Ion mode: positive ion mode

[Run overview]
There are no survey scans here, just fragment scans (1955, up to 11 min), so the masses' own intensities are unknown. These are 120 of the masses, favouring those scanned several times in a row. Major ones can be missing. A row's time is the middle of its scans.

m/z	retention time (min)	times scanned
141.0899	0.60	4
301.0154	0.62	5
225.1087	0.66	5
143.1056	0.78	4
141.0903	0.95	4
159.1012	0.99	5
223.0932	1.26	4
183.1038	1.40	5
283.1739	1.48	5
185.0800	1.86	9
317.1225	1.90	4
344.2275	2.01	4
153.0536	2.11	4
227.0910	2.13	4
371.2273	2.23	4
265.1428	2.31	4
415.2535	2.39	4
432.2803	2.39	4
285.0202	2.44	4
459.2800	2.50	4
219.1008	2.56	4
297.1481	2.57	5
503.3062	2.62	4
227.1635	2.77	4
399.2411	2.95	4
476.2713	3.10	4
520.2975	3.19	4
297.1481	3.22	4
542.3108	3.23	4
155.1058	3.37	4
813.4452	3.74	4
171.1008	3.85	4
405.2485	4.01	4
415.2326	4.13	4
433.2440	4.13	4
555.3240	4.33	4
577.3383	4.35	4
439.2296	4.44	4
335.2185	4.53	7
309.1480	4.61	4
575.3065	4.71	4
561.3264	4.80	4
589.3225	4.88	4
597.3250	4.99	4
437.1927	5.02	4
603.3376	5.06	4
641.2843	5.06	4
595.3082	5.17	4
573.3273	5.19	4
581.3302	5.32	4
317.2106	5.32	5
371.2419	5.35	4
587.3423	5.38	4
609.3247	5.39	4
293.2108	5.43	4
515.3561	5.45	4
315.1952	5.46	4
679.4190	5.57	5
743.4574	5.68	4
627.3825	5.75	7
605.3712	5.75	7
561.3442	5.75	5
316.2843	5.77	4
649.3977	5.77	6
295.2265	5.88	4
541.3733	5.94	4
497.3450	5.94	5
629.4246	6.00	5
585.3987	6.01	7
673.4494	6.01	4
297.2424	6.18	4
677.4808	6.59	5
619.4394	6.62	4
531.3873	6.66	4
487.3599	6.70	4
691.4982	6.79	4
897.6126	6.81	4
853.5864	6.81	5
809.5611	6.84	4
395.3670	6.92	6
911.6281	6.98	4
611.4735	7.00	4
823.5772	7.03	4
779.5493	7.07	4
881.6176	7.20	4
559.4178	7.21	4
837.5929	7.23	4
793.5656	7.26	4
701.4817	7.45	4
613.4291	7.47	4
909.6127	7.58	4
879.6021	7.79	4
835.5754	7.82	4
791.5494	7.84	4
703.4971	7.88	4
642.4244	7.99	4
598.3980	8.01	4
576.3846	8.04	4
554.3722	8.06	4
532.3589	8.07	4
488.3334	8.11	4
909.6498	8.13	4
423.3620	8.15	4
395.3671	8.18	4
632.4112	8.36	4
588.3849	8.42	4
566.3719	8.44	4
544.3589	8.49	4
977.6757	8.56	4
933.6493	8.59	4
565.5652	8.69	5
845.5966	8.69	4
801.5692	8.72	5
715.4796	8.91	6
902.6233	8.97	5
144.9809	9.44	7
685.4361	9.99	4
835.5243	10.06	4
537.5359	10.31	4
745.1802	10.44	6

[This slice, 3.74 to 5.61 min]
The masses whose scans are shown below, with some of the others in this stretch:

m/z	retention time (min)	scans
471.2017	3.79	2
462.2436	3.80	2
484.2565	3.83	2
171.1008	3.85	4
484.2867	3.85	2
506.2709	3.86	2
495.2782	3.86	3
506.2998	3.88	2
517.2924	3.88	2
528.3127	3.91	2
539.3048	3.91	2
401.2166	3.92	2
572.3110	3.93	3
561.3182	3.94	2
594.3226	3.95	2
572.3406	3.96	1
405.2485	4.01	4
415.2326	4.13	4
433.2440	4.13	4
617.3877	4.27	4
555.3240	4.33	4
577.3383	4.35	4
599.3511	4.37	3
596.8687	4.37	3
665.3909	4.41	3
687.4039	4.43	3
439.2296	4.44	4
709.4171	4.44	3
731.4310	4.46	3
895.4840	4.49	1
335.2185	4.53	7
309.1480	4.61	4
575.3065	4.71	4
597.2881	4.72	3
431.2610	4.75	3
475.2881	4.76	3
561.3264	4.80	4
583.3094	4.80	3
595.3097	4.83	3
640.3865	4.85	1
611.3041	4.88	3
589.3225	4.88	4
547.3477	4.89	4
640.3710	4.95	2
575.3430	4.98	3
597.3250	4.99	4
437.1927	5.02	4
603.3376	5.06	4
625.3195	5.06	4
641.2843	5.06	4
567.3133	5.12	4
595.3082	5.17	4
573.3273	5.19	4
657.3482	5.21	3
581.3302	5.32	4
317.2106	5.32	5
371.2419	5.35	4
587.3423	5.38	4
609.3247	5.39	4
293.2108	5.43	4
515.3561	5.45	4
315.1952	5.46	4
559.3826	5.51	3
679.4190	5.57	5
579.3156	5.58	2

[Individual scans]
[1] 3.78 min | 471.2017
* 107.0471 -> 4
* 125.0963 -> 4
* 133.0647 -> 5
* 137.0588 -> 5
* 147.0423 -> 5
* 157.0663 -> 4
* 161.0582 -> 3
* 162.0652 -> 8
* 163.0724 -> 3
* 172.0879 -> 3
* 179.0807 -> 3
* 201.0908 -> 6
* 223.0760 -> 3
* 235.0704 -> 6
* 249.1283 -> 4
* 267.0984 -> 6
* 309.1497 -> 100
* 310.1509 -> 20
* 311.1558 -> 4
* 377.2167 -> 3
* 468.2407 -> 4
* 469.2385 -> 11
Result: The ion is C26H31O8+. A better scan would help confirm this.

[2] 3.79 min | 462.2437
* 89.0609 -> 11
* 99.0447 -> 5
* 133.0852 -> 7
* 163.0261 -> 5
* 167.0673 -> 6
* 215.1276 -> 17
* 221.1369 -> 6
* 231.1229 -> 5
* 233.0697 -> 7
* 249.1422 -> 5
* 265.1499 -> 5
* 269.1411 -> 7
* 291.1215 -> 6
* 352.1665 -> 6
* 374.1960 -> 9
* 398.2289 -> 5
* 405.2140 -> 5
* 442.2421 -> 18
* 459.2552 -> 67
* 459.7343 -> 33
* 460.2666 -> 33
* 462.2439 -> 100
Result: No annotation.

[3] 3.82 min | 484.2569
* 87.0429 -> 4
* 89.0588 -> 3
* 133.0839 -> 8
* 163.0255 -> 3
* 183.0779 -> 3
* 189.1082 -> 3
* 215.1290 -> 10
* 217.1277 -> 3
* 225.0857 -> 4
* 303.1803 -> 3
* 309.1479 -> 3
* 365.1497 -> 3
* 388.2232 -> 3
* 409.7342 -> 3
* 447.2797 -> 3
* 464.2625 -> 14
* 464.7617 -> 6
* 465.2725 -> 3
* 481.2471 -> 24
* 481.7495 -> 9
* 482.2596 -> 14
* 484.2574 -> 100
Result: Fragments with one fitting formula: 89.0588 C4H9O2+.

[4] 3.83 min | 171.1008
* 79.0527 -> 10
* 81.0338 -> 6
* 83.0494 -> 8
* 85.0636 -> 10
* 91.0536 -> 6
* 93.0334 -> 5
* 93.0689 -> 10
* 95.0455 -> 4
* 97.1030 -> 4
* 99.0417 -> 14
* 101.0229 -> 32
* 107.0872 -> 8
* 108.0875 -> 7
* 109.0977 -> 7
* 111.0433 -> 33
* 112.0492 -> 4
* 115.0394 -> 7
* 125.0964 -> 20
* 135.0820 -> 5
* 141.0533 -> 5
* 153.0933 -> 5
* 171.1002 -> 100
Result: The ion is C9H15O3+. A better scan would help confirm this.
Peak assignments:
  171.1002 C9H15O3+ (precursor)
  125.0964 C8H13O+ (CH2O2 lost)
  115.0394 C5H7O3+ (C4H8 lost)
  111.0433 C6H7O2+ (C3H8O lost)
  101.0229 C4H5O3+ (C5H10 lost)
  93.0689 C7H9+ (C2H6O3 lost)
  93.0334 C6H5O+
  91.0536 C7H7+
  83.0494 C5H7O+ (C4H8O2 lost)
  81.0338 C5H5O+ (C4H10O2 lost)

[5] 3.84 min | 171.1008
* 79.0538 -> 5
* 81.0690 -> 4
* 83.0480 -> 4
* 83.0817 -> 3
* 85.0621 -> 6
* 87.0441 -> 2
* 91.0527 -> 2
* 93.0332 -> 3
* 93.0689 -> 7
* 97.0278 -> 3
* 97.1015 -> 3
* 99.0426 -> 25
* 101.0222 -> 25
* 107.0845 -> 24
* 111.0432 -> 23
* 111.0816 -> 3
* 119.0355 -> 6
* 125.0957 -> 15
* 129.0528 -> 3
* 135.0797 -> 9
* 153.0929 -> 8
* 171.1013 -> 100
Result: Likely formula C9H14O3 ([M+H]+, ion C9H15O3+). A better scan would help confirm this.
Peak assignments:
  171.1013 C9H15O3+ (precursor)
  135.0797 C9H11O+ (2 H2O lost)
  125.0957 C8H13O+ (CH2O2 lost)
  111.0432 C6H7O2+ (C3H8O lost)
  107.0845 C8H11+ (CH2O2 + H2O lost)
  101.0222 C4H5O3+ (C5H10 lost)
  97.1015 C7H13+ (C2H2O3 lost)
  97.0278 C5H5O2+ (C4H10O lost)
  93.0689 C7H9+ (C2H6O3 lost)
  93.0332 C6H5O+
  87.0441 C4H7O2+ (C5H8O lost)
  81.0690 C6H9+ (C3H6O3 lost)
  79.0538 C6H7+ (C3H8O3 lost)
Ranked candidates for C9H14O3 [M+H]+:
  4-methoxy-2-propyl-2,3-dihydropyran-6-one, CCCC1CC(OC)=CC(=O)O1: 10%
  not listed: 90%

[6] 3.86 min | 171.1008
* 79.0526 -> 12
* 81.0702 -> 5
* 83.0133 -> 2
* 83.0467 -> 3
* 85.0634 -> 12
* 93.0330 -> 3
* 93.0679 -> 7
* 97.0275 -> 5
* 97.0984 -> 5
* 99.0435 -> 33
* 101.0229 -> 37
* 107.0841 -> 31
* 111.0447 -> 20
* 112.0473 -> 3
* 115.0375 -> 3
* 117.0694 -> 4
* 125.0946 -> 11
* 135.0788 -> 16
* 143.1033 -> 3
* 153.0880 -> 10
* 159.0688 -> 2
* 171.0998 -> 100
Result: Losses from the precursor: 2 H2O to 135.0788, CH2O2 to 125.0946, 3 H2O to 117.0694, CH2O2 + H2O to 107.0841. Fragments with one fitting formula: 101.0229 C4H5O3+, 83.0133 C4H3O2+, 81.0702 C6H9+.

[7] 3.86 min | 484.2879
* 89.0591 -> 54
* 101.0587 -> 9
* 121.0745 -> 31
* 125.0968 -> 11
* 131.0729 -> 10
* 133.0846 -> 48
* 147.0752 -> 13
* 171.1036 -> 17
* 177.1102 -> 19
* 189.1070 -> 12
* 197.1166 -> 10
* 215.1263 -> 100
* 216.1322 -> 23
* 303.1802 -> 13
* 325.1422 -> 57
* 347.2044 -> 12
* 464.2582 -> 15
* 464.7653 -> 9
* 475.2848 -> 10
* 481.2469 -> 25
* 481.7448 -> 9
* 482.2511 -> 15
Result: Tentative composition C25H42NO8+. A better scan would help confirm this.

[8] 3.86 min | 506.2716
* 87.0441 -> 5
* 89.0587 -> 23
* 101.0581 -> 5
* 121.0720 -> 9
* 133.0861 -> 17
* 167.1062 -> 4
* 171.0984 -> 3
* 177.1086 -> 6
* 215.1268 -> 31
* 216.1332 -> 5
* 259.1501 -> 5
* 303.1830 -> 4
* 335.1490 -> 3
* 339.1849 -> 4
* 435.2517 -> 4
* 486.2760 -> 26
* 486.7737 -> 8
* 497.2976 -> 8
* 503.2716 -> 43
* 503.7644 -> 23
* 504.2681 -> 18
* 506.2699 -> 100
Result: Tentative composition C25H41NNaO8+. This ion alone may not settle the call.

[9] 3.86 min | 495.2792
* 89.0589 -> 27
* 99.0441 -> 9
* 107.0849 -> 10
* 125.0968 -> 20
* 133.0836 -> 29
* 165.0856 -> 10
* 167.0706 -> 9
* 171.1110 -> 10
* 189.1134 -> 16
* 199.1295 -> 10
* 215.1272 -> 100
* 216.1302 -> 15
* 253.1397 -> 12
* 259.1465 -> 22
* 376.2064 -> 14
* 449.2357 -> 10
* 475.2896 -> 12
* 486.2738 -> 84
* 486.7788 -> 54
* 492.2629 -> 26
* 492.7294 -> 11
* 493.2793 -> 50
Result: Tentative composition C23H43O11+. A better scan would help confirm this. Some main peaks are unassigned, so the spectrum may be mixed.

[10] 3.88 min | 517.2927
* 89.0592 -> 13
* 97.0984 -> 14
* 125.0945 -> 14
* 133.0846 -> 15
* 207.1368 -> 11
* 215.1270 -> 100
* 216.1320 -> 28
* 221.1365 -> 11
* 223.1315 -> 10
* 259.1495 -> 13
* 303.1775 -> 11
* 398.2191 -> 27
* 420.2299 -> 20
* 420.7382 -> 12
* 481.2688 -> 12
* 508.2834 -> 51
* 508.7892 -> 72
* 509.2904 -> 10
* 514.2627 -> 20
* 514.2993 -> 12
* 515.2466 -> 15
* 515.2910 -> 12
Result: Fragments with one fitting formula: 89.0592 C4H9O2+.

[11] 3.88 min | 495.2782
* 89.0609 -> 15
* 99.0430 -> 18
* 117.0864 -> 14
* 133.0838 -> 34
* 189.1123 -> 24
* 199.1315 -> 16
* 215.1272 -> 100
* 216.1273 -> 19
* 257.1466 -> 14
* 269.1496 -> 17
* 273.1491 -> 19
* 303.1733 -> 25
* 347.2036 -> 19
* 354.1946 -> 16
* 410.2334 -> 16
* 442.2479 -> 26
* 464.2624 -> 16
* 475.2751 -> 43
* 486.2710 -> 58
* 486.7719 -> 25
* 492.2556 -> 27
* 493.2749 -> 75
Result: Tentative composition C23H43O11+. A better scan would help confirm this. Some main peaks are unassigned, so the spectrum may be mixed.

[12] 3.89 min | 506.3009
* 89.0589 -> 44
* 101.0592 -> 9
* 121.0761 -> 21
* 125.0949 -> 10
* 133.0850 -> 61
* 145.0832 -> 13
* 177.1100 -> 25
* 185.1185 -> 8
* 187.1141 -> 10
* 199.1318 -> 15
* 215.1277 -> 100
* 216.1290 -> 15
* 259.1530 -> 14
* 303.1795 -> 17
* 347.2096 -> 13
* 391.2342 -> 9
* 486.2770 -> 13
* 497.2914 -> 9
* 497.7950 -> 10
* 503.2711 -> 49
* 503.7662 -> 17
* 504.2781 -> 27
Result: Fragments with one fitting formula: 121.0761 C7H9N2+, 89.0589 C4H9O2+.

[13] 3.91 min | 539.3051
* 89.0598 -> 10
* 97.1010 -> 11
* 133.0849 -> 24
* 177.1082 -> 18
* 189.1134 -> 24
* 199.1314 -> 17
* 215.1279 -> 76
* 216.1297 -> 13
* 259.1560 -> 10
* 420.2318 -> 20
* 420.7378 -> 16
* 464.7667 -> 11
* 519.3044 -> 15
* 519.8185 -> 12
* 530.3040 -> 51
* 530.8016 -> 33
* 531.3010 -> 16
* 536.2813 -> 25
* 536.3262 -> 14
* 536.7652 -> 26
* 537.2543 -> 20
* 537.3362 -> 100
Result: Fragments with one fitting formula: 97.1010 C7H13+, 89.0598 C4H9O2+.

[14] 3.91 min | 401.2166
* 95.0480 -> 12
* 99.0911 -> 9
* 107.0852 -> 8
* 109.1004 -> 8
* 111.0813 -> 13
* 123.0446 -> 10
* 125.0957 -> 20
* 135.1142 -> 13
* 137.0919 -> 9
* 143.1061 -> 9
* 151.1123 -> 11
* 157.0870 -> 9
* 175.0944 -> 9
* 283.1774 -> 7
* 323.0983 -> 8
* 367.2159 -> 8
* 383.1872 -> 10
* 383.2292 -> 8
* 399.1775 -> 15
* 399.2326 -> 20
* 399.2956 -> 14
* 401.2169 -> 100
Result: Tentative composition C20H33O8+.

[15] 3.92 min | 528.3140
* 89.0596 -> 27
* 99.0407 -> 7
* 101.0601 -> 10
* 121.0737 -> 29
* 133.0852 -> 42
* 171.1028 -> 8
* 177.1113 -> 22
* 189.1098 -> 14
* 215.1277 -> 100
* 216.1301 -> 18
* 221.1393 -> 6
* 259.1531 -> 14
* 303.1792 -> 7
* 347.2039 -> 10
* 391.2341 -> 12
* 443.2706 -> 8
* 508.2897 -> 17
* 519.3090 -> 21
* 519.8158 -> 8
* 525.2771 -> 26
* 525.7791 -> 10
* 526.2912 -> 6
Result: Fragments with one fitting formula: 101.0601 C5H9O2+, 89.0596 C4H9O2+.

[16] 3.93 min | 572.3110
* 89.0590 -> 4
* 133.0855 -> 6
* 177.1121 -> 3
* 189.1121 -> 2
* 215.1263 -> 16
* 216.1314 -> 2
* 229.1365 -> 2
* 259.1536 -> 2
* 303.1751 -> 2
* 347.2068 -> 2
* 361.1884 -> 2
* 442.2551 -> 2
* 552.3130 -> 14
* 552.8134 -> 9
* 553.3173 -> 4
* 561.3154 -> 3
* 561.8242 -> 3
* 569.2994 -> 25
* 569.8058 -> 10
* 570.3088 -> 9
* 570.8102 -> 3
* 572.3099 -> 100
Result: Fragments with one fitting formula: 133.0855 C6H13O3+, 89.0590 C4H9O2+.

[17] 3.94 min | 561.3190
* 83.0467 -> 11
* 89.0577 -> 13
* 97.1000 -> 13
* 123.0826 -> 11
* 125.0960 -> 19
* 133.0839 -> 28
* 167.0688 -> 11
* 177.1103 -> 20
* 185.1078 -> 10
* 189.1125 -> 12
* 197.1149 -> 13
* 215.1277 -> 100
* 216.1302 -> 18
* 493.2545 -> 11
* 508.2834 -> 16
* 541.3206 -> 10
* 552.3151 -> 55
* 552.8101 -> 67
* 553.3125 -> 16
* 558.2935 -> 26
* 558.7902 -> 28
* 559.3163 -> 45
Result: Losses from the precursor: C5H8 to 493.2545. Fragments with one fitting formula: 125.0960 C8H13O+.

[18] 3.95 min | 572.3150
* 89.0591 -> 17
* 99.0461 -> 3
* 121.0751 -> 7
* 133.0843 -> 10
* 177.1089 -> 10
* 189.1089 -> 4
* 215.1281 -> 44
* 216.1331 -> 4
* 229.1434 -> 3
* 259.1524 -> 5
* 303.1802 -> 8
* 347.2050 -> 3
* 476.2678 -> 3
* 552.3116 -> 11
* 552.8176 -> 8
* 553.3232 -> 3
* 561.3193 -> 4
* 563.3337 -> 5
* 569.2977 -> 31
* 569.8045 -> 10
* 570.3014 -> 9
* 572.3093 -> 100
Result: Fragments with one fitting formula: 121.0751 C7H9N2+, 89.0591 C4H9O2+.

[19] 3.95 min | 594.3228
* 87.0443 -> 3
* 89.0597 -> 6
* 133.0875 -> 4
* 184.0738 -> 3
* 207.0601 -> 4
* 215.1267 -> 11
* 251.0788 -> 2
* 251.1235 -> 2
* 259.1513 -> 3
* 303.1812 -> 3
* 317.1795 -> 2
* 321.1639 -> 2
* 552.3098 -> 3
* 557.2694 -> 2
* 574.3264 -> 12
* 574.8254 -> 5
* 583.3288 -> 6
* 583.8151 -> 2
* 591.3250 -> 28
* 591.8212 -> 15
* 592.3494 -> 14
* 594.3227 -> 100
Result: Tentative composition C24H49N3NaO12+. This ion alone may not settle the call.

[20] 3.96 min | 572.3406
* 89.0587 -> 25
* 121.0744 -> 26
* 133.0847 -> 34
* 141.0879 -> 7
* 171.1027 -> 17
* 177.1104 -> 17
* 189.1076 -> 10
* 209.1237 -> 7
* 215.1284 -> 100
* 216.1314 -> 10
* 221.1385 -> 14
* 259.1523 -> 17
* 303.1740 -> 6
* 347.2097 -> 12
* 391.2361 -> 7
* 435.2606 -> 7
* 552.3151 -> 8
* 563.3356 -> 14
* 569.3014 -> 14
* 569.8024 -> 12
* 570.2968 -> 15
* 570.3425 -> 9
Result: Tentatively [N-]=[N+]=NCCOCCOCCOCCOCCOCCOCCOCCOCCOCCOCCOCCO (C24H49N3O12, [M+H]+). A better scan would help confirm this.
Peak assignments:
  303.1740 C22H23O+
  221.1385 C10H21O5+
  215.1284 C11H19O4+
  89.0587 C4H9O2+
Ranked candidates for C24H49N3O12 [M+H]+:
  [N-]=[N+]=NCCOCCOCCOCCOCCOCCOCCOCCOCCOCCOCCOCCO: 68%
  not listed: 32%

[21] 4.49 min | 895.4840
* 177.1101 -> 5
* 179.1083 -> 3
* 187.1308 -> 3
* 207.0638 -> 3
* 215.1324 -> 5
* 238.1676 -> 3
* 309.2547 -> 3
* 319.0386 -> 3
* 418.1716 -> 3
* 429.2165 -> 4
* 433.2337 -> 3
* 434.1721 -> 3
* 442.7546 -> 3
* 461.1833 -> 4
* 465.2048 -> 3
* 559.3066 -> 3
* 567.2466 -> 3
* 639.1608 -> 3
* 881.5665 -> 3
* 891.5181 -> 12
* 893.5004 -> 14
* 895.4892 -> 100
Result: Not annotated.

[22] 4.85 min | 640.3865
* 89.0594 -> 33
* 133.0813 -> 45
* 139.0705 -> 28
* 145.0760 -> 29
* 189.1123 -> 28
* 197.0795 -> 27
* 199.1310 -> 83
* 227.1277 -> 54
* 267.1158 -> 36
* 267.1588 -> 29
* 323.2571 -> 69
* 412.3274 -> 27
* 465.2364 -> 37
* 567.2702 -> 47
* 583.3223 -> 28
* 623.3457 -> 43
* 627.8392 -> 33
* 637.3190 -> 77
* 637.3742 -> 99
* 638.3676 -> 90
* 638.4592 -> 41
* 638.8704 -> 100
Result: Fragments with one fitting formula: 145.0760 C9H9N2+, 89.0594 C4H9O2+.

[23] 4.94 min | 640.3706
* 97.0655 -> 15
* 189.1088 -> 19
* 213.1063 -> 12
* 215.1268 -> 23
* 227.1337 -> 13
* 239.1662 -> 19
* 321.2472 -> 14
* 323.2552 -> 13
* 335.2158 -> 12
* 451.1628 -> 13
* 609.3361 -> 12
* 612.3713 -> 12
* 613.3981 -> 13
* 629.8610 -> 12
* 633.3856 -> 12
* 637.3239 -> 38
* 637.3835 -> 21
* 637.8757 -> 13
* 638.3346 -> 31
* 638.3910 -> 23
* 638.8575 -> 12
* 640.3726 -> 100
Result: No confident match or formula.

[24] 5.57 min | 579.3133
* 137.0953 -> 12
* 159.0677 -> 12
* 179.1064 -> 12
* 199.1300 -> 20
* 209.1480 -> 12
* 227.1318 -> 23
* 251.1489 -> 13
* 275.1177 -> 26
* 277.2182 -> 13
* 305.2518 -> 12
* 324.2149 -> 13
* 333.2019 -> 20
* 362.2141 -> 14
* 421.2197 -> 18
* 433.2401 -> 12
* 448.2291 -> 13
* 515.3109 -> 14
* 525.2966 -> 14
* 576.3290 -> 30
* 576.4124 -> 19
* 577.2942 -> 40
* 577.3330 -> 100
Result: Unknown.

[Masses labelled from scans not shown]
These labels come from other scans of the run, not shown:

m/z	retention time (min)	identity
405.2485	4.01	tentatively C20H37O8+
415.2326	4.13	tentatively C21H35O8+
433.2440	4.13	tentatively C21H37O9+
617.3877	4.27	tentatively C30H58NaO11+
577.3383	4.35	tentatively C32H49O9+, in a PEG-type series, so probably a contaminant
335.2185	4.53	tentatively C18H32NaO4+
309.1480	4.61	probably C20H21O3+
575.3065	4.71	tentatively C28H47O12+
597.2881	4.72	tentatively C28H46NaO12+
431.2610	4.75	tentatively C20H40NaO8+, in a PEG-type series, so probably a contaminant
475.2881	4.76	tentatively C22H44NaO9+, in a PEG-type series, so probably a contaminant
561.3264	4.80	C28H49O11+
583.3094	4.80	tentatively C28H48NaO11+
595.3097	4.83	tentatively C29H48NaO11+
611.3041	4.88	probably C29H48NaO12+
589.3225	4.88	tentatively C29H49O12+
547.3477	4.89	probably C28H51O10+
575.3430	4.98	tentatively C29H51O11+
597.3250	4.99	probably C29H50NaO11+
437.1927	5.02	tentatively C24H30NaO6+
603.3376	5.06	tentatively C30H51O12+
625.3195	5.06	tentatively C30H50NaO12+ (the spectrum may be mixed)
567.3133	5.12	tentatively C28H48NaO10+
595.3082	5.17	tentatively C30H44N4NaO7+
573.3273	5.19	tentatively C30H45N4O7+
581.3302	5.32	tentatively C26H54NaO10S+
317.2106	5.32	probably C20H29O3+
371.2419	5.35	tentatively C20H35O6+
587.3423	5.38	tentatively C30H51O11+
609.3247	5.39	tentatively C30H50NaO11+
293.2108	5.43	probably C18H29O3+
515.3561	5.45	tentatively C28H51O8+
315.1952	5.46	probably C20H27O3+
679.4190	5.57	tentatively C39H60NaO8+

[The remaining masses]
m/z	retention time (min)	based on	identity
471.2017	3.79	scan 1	probably C26H31O8+
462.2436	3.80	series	likely a PEG-type polymer or detergent, one of a series with steps of C2H4O
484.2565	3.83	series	likely a PEG-type polymer or detergent, one of a series with steps of C2H4O
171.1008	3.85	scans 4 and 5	probably C9H14O3 [M+H]+
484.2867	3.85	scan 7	tentatively C25H42NO8+, in a PEG-type series, so probably a contaminant
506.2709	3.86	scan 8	tentatively C25H41NNaO8+, in a PEG-type series, so probably a contaminant
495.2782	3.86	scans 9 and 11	tentatively C23H43O11+ (the spectrum may be mixed), in a PEG-type series, so probably a contaminant
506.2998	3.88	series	likely a PEG-type polymer or detergent, one of a series with steps of C2H4O
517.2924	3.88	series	likely a PEG-type polymer or detergent, one of a series with steps of C2H4O
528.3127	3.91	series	likely a PEG-type polymer or detergent, one of a series with steps of C2H4O
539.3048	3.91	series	likely a PEG-type polymer or detergent, one of a series with steps of C2H4O
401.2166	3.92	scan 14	tentatively C20H33O8+
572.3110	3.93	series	likely a PEG-type polymer or detergent, one of a series with steps of C2H4O
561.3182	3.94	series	likely a PEG-type polymer or detergent, one of a series with steps of C2H4O
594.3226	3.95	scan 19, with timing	probably [M+Na]+ of the molecule that gives 572.3406 (C24H49N3O12), usually a lab contaminant
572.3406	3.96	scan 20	tentatively [N-]=[N+]=NCCOCCOCCOCCOCCOCCOCCOCCOCCOCCOCCOCCO, C24H49N3O12 [M+H]+, usually a lab contaminant
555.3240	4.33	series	likely a PEG-type polymer or detergent, one of a series with steps of C2H4O
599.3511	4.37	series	likely a PEG-type polymer or detergent, one of a series with steps of C2H4O
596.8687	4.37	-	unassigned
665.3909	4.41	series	likely a PEG-type polymer or detergent, one of a series with steps of C2H4O
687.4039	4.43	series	likely a PEG-type polymer or detergent, one of a series with steps of C2H4O
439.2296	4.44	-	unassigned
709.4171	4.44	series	likely a PEG-type polymer or detergent, one of a series with steps of C2H4O
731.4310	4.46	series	likely a PEG-type polymer or detergent, one of a series with steps of C2H4O
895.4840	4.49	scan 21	unassigned
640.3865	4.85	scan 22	unassigned
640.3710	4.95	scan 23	unassigned
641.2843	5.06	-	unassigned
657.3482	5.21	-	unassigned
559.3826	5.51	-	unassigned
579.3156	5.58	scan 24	unassigned

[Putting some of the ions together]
- At 3.96 min, 2 masses probably come from one molecule, tentatively [N-]=[N+]=NCCOCCOCCOCCOCCOCCOCCOCCOCCOCCOCCOCCO (C24H49N3O12), usually a lab contaminant: 572.3406 [M+H]+ and 594.3226 [M+Na]+.